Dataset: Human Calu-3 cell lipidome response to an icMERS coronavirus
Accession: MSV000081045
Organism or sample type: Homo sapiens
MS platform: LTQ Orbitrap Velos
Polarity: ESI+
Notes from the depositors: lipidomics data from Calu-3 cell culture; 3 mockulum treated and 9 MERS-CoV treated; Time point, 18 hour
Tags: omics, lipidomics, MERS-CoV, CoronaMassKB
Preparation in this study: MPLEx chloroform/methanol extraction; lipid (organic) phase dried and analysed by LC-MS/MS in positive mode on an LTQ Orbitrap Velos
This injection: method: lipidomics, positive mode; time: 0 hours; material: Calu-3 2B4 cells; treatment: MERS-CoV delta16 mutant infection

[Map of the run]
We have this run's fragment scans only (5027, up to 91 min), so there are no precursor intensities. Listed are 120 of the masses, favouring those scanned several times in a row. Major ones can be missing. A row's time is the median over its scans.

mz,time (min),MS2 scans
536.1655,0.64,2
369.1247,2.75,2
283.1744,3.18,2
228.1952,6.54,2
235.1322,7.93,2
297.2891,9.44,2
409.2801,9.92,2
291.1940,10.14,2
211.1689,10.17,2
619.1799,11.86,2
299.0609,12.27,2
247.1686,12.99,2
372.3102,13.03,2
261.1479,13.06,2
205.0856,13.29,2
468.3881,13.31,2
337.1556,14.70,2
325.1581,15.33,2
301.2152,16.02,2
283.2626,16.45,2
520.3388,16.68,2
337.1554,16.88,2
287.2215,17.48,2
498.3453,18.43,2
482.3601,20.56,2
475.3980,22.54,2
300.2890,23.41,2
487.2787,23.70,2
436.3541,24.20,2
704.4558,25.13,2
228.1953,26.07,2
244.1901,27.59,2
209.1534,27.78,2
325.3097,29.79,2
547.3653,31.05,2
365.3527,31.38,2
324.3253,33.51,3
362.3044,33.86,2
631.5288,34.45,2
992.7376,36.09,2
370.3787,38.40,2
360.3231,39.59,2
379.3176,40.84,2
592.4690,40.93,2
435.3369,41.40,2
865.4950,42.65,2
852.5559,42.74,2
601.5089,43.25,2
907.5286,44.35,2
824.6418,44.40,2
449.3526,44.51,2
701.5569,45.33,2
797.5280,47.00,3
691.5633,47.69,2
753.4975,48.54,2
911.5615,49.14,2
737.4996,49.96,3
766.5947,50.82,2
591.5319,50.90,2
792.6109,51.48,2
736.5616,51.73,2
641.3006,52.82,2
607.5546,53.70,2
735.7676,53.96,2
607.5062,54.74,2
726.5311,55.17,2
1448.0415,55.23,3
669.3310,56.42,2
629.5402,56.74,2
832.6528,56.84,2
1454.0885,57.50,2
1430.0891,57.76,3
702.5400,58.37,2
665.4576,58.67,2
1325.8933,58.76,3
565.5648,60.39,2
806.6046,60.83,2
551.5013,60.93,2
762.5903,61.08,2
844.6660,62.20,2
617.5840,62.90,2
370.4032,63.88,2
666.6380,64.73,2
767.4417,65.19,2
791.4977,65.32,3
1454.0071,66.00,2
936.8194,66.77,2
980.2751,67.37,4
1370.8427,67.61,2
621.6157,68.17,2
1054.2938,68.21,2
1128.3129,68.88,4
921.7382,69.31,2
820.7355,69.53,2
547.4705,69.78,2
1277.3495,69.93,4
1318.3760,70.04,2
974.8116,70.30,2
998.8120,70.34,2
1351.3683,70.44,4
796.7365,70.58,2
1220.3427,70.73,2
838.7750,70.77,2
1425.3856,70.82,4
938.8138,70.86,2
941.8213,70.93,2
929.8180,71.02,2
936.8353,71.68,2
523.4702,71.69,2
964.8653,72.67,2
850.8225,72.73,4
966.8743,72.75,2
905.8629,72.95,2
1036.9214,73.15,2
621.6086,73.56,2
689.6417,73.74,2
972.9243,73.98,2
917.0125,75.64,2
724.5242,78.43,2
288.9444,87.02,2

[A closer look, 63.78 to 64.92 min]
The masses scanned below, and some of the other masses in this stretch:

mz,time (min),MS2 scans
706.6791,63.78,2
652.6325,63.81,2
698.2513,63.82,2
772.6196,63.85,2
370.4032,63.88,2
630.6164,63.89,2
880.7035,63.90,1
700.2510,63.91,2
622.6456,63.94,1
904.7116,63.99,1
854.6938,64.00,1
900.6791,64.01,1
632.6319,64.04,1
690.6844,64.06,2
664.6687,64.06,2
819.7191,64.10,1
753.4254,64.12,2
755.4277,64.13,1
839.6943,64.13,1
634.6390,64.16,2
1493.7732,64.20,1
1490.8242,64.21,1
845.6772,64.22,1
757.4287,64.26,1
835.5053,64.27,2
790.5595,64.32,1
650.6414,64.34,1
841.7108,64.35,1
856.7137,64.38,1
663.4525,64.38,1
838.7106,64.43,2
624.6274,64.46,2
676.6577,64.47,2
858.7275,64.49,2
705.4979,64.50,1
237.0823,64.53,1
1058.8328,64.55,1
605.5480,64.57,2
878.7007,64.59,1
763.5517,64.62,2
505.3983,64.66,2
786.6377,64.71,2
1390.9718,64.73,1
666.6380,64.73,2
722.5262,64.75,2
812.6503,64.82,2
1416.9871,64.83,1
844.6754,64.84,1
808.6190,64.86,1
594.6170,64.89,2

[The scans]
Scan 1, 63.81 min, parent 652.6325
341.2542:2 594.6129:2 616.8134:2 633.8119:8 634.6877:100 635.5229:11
Reads as inorganic or metal-containing ion.

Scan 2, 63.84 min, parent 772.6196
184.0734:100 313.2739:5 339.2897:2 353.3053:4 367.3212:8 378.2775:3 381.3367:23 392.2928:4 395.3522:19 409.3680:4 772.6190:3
Level 3: PC O-36:2 | C44H86NO7P | [M+H]+. Only the total of carbons and double bonds is known.
Peak assignments:
- 184.0734: C5H15NO4P+
- 313.2739: C19H37O3+
- 367.3212: C23H43O3+
- 381.3367: C24H45O3+
- 395.3522: C25H47O3+
- 409.3680: C26H49O3+
- 772.6190: precursor

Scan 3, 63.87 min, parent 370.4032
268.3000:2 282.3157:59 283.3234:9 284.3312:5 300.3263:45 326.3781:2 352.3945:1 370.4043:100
The ion is C24H52NO+. Likely class: Organonitrogen compounds.
Peak assignments:
- 282.3157: C19H40N+ (loss of C5H12O)
- 284.3312: C19H42N+ (loss of C5H10O)
- 300.3263: C19H42NO+ (loss of C5H10)
- 370.4043: precursor

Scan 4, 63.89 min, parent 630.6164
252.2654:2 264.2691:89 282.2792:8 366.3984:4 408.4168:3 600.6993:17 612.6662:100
Level 3: Cer 18:1;O2/24:1 | C42H81NO3 | [M+H-H2O]+.
Peak assignments:
- 264.2691: C18H34N+
- 282.2792: C18H36NO+

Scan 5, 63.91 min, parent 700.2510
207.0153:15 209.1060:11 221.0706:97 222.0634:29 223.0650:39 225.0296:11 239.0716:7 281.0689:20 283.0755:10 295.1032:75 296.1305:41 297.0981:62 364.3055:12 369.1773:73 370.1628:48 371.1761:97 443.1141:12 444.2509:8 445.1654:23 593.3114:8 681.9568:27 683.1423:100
Reads as siloxane background ion. This scan alone may not settle the call.

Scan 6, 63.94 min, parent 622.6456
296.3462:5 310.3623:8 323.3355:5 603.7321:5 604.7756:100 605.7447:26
Reads as inorganic or metal-containing ion.

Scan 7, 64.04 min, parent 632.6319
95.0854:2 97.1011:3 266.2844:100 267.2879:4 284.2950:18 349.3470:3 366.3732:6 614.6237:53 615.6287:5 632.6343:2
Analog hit: Cer 42:1;O2 | [M+H]+ | delta -18.0106 | -H2O. That gives C42H82NO2+. Most simply water lost: an anhydro form, or an in-source dehydration ion of the same compound, position undetermined. The formula is firmer than the structure.
Peak assignments:
- 95.0854: C7H11+
- 97.1011: C7H13+
- 266.2844: C18H36N+
- 284.2950: C18H38NO+
- 349.3470: C24H45O+
- 366.3732: C24H48NO+
- 614.6237: C42H80NO+ (loss of H2O)
- 632.6343: precursor

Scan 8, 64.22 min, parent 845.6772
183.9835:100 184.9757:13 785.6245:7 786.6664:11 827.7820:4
Ion formula probably C48H95NO8P+. What was isolated is the M+1 isotope of that ion.

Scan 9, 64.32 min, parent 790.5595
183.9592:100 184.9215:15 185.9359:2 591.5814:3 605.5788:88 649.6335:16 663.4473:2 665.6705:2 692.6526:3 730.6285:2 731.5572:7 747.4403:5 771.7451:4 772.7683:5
Ion formula probably C42H81NO10P+. This scan alone may not settle the call. Much of the strong signal is not assigned to this ion.

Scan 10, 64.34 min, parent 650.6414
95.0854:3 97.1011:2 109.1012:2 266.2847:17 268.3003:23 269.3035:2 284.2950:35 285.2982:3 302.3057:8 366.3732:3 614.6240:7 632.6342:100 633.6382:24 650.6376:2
A weak lead: Cer 42:1;O2, C42H83NO3, [M+H]+.
Peak assignments:
- 266.2847: C18H36N+
- 268.3003: C18H38N+
- 284.2950: C18H38NO+
- 302.3057: C18H40NO2+
- 614.6240: C42H80NO+ (loss of 2 H2O)
- 632.6342: C42H82NO2+ (loss of H2O)
- 650.6376: precursor

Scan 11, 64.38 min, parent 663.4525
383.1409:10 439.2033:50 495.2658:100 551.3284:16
Likely Tris(2,4-di-tert-butylphenyl)phosphate, CC(C)(C)c1ccc(OP(=O)(Oc2ccc(C(C)(C)C)cc2C(C)(C)C)Oc2ccc(C(C)(C)C)cc2C(C)(C)C)c(C(C)(C)C)c1 or a close isomer (C42H63O4P, [M+H]+). Likely class: Organic phosphoric acids and derivatives.
Candidates for C42H63O4P [M+H]+, with the chance of each:
- 0.43 Tris(2,4-di-tert-butylphenyl)phosphate, CC(C)(C)c1ccc(OP(=O)(Oc2ccc(C(C)(C)C)cc2C(C)(C)C)Oc2ccc(C(C)(C)C)cc2C(C)(C)C)c(C(C)(C)C)c1
- 0.03 tris(3,5-ditert-butylphenyl) phosphate, CC(C)(C)c1cc(OP(=O)(Oc2cc(C(C)(C)C)cc(C(C)(C)C)c2)Oc2cc(C(C)(C)C)cc(C(C)(C)C)c2)cc(C(C)(C)C)c1
- 0.54 not listed
Peak assignments:
- 383.1409: C22H24O4P+
- 439.2033: C26H32O4P+
- 495.2658: C30H40O4P+ (loss of C12H24)
- 551.3284: C34H48O4P+ (loss of C8H16)

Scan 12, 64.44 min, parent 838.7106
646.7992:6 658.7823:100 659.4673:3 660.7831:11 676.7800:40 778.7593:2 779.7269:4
The ion is C50H96NO8+. This scan alone may not settle the call. Much of the strong signal is not assigned to this ion.

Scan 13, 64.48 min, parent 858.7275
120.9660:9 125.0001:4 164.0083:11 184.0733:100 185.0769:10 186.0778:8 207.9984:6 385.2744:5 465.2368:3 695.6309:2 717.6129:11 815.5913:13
Lipid: PC O-42:1 (C50H100NO7P, [M+H]+). Only the total of carbons and double bonds is known.
Peak assignments:
- 184.0733: C5H15NO4P+
- 385.2744: C25H37O3+
- 717.6129: C42H86O6P+ (loss of C8H15NO)

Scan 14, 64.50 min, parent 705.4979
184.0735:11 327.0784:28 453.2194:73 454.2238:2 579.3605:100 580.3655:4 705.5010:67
Ion formula probably C45H70O4P+.
Candidates for C45H69O4P [M+H]+, with the chance of each:
- 0.09 tris(2-nonylphenyl) phosphate, CCCCCCCCCc1ccccc1OP(=O)(Oc1ccccc1CCCCCCCCC)Oc1ccccc1CCCCCCCCC
- 0.07 tris[2-(7-methyloctyl)phenyl] phosphate, CC(C)CCCCCCc1ccccc1OP(=O)(Oc1ccccc1CCCCCCC(C)C)Oc1ccccc1CCCCCCC(C)C
- 0.07 tris(4-nonylphenyl) phosphate, CCCCCCCCCc1ccc(OP(=O)(Oc2ccc(CCCCCCCCC)cc2)Oc2ccc(CCCCCCCCC)cc2)cc1
- 0.04 CCCCCCC(C)(C)c1ccc(OP(=O)(Oc2ccc(C(C)(C)CCCCCC)cc2)Oc2ccc(C(C)(C)CCCCCC)cc2)cc1 (in silico)
- 0.73 not listed
Peak assignments:
- 327.0784: C18H16O4P+
- 453.2194: C27H34O4P+
- 579.3605: C36H52O4P+ (loss of C9H18)
- 705.5010: precursor

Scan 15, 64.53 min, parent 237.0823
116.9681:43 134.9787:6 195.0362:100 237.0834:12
Reads as inorganic or metal-containing ion.

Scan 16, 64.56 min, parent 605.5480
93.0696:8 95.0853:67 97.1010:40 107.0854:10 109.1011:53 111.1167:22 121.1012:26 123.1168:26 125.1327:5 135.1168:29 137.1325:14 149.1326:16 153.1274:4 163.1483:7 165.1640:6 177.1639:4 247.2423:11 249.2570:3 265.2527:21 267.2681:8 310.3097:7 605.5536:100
Likely formula C39H74O5 ([M+H-H2O]+, ion C39H73O4+). Likely class: Glycerolipids.
Peak assignments:
- 93.0696: C7H9+
- 95.0853: C7H11+
- 97.1010: C7H13+
- 107.0854: C8H11+
- 109.1011: C8H13+
- 111.1167: C8H15+
- 121.1012: C9H13+
- 123.1168: C9H15+
- 125.1327: C9H17+
- 135.1168: C10H15+
- 137.1325: C10H17+
- 149.1326: C11H17+
- 153.1274: C10H17O+
- 163.1483: C12H19+
- 165.1640: C12H21+
- 177.1639: C13H21+
- 247.2423: C18H31+
- 249.2570: C18H33+
- 265.2527: C18H33O+
- 267.2681: C18H35O+
- 605.5536: precursor

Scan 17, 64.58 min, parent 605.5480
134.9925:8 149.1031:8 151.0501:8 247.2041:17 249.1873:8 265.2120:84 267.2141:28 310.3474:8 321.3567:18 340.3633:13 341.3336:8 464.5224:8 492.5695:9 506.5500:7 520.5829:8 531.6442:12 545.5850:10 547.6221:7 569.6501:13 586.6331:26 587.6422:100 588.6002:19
The ion is C39H73O4+. This scan alone may not settle the call.

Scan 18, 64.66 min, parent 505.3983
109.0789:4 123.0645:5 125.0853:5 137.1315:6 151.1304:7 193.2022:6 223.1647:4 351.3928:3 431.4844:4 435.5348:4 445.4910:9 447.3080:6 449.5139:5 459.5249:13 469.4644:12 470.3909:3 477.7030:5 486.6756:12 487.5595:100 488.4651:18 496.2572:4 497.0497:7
Ion formula probably C30H53N2O4+. This scan alone may not settle the call.

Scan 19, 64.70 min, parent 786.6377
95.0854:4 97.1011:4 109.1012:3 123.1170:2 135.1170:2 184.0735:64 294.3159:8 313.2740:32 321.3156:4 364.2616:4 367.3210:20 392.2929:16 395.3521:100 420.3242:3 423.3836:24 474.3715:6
The ion is C45H89NO7P+. Likely class: Glycerophospholipids.
Peak assignments:
- 95.0854: C7H11+
- 184.0735: C5H15NO4P+
- 294.3159: C20H40N+
- 313.2740: C19H37O3+
- 367.3210: C23H43O3+
- 392.2929: C20H43NO4P+
- 395.3521: C25H47O3+
- 423.3836: C27H51O3+
- 474.3715: C26H53NO4P+

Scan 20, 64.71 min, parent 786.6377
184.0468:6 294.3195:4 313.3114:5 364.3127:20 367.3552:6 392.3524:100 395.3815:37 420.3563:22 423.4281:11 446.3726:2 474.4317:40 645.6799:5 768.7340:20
A weak lead: PE O-40:2, C45H88NO7P, [M+H]+. This scan alone may not settle the call.
Peak assignments:
- 313.3114: C20H41O2+
- 392.3524: C25H46NO2+
- 474.4317: C31H56NO2+

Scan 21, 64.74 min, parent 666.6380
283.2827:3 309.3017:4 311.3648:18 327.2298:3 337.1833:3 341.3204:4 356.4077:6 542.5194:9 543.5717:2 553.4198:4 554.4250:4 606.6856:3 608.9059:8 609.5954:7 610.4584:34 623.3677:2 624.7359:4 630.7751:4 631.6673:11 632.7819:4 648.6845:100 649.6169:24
Ion formula probably C42H84NO4+. Much of the strong signal is not assigned to this ion.

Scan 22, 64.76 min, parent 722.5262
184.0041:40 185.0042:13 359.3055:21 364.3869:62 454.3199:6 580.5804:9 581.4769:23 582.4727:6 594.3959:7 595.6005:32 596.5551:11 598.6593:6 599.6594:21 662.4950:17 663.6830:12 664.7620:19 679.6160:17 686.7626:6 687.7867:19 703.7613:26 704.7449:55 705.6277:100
Ion formula probably C45H73NO4P+. Another ion of the same compound would help confirm this.

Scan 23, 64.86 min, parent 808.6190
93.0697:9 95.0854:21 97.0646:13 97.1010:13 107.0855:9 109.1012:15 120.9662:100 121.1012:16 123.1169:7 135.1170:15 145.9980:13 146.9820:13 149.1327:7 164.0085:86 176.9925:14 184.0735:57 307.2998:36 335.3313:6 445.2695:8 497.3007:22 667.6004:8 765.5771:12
Ion formula probably C47H87NO7P+. Likely class: Glycerophospholipids.
Peak assignments:
- 93.0697: C7H9+
- 95.0854: C7H11+
- 97.0646: C6H9O+
- 97.1010: C7H13+
- 107.0855: C8H11+
- 109.1012: C8H13+
- 121.1012: C9H13+
- 123.1169: C9H15+
- 135.1170: C10H15+
- 149.1327: C11H17+
- 184.0735: C5H15NO4P+
- 307.2998: C21H39O+
- 335.3313: C23H43O+
- 445.2695: C23H42O6P+
- 497.3007: C27H46O6P+
- 667.6004: C45H79O3+ (loss of C2H8NO4P)
- 765.5771: C45H82O7P+ (loss of C2H5N)

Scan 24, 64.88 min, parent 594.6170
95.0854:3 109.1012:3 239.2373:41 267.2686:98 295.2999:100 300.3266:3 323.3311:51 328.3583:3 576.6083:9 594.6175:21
C39H80NO2+ fits the precursor's mass; [M+H]+ of C39H79NO2. Structure not assigned.
Peak assignments:
- 239.2373: C16H31O+
- 267.2686: C18H35O+
- 295.2999: C20H39O+
- 323.3311: C22H43O+
- 576.6083: C39H78NO+ (loss of H2O)
- 594.6175: precursor

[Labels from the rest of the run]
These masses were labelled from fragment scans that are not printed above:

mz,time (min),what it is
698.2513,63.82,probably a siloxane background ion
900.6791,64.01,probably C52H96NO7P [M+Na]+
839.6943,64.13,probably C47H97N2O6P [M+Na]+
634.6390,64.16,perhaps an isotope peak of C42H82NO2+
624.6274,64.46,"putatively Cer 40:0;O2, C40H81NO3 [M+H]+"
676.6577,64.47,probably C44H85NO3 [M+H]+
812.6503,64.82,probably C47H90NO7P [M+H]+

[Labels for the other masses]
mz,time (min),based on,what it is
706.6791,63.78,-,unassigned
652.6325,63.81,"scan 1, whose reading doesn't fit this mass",unassigned
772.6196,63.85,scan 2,"PC O-36:2, C44H86NO7P [M+H]+"
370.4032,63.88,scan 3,C24H52NO+
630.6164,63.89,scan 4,"Cer 18:1;O2/24:1, C42H81NO3 [M+H-H2O]+"
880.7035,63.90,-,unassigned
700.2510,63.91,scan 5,probably a siloxane background ion
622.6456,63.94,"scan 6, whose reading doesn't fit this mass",unassigned
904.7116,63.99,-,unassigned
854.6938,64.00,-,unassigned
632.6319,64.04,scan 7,C42H82NO2+
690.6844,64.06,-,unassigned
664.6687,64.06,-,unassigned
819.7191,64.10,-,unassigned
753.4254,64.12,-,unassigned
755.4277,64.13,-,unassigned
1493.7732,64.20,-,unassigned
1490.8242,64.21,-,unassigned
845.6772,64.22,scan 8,perhaps an isotope peak of C48H95NO8P+
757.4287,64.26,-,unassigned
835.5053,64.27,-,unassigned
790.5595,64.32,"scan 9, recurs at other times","tentatively C42H81NO10P+ (the spectrum may be mixed) (perhaps background, or a peak's tail)"
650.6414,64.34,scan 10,"tentatively Cer 42:1;O2, C42H83NO3 [M+H]+"
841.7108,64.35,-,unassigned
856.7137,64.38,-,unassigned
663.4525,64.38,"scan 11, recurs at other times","likely Tris(2,4-di-tert-butylphenyl)phosphate or an isomer, C42H63O4P [M+H]+, usually a lab contaminant (perhaps background, or a peak's tail)"
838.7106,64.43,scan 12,probably C50H96NO8+ (the spectrum may be mixed)
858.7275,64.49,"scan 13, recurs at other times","PC O-42:1, C50H100NO7P [M+H]+ (perhaps background, or a peak's tail)"
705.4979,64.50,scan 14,tentatively C45H70O4P+
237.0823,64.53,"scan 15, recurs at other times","probably an inorganic or metal-containing ion (perhaps background, or a peak's tail)"
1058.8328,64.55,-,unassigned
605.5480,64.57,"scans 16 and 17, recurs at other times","probably C39H74O5 [M+H-H2O]+ (perhaps background, or a peak's tail)"
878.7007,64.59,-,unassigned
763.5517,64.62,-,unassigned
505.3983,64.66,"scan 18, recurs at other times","tentatively C30H53N2O4+ (perhaps background, or a peak's tail)"
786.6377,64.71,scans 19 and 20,"tentatively PE O-40:2, C45H88NO7P [M+H]+"
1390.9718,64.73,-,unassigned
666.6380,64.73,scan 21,tentatively C42H84NO4+ (the spectrum may be mixed)
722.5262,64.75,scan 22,tentatively C45H73NO4P+
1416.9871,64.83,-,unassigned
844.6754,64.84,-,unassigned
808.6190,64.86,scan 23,tentatively C47H87NO7P+
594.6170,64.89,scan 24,probably C39H79NO2 [M+H]+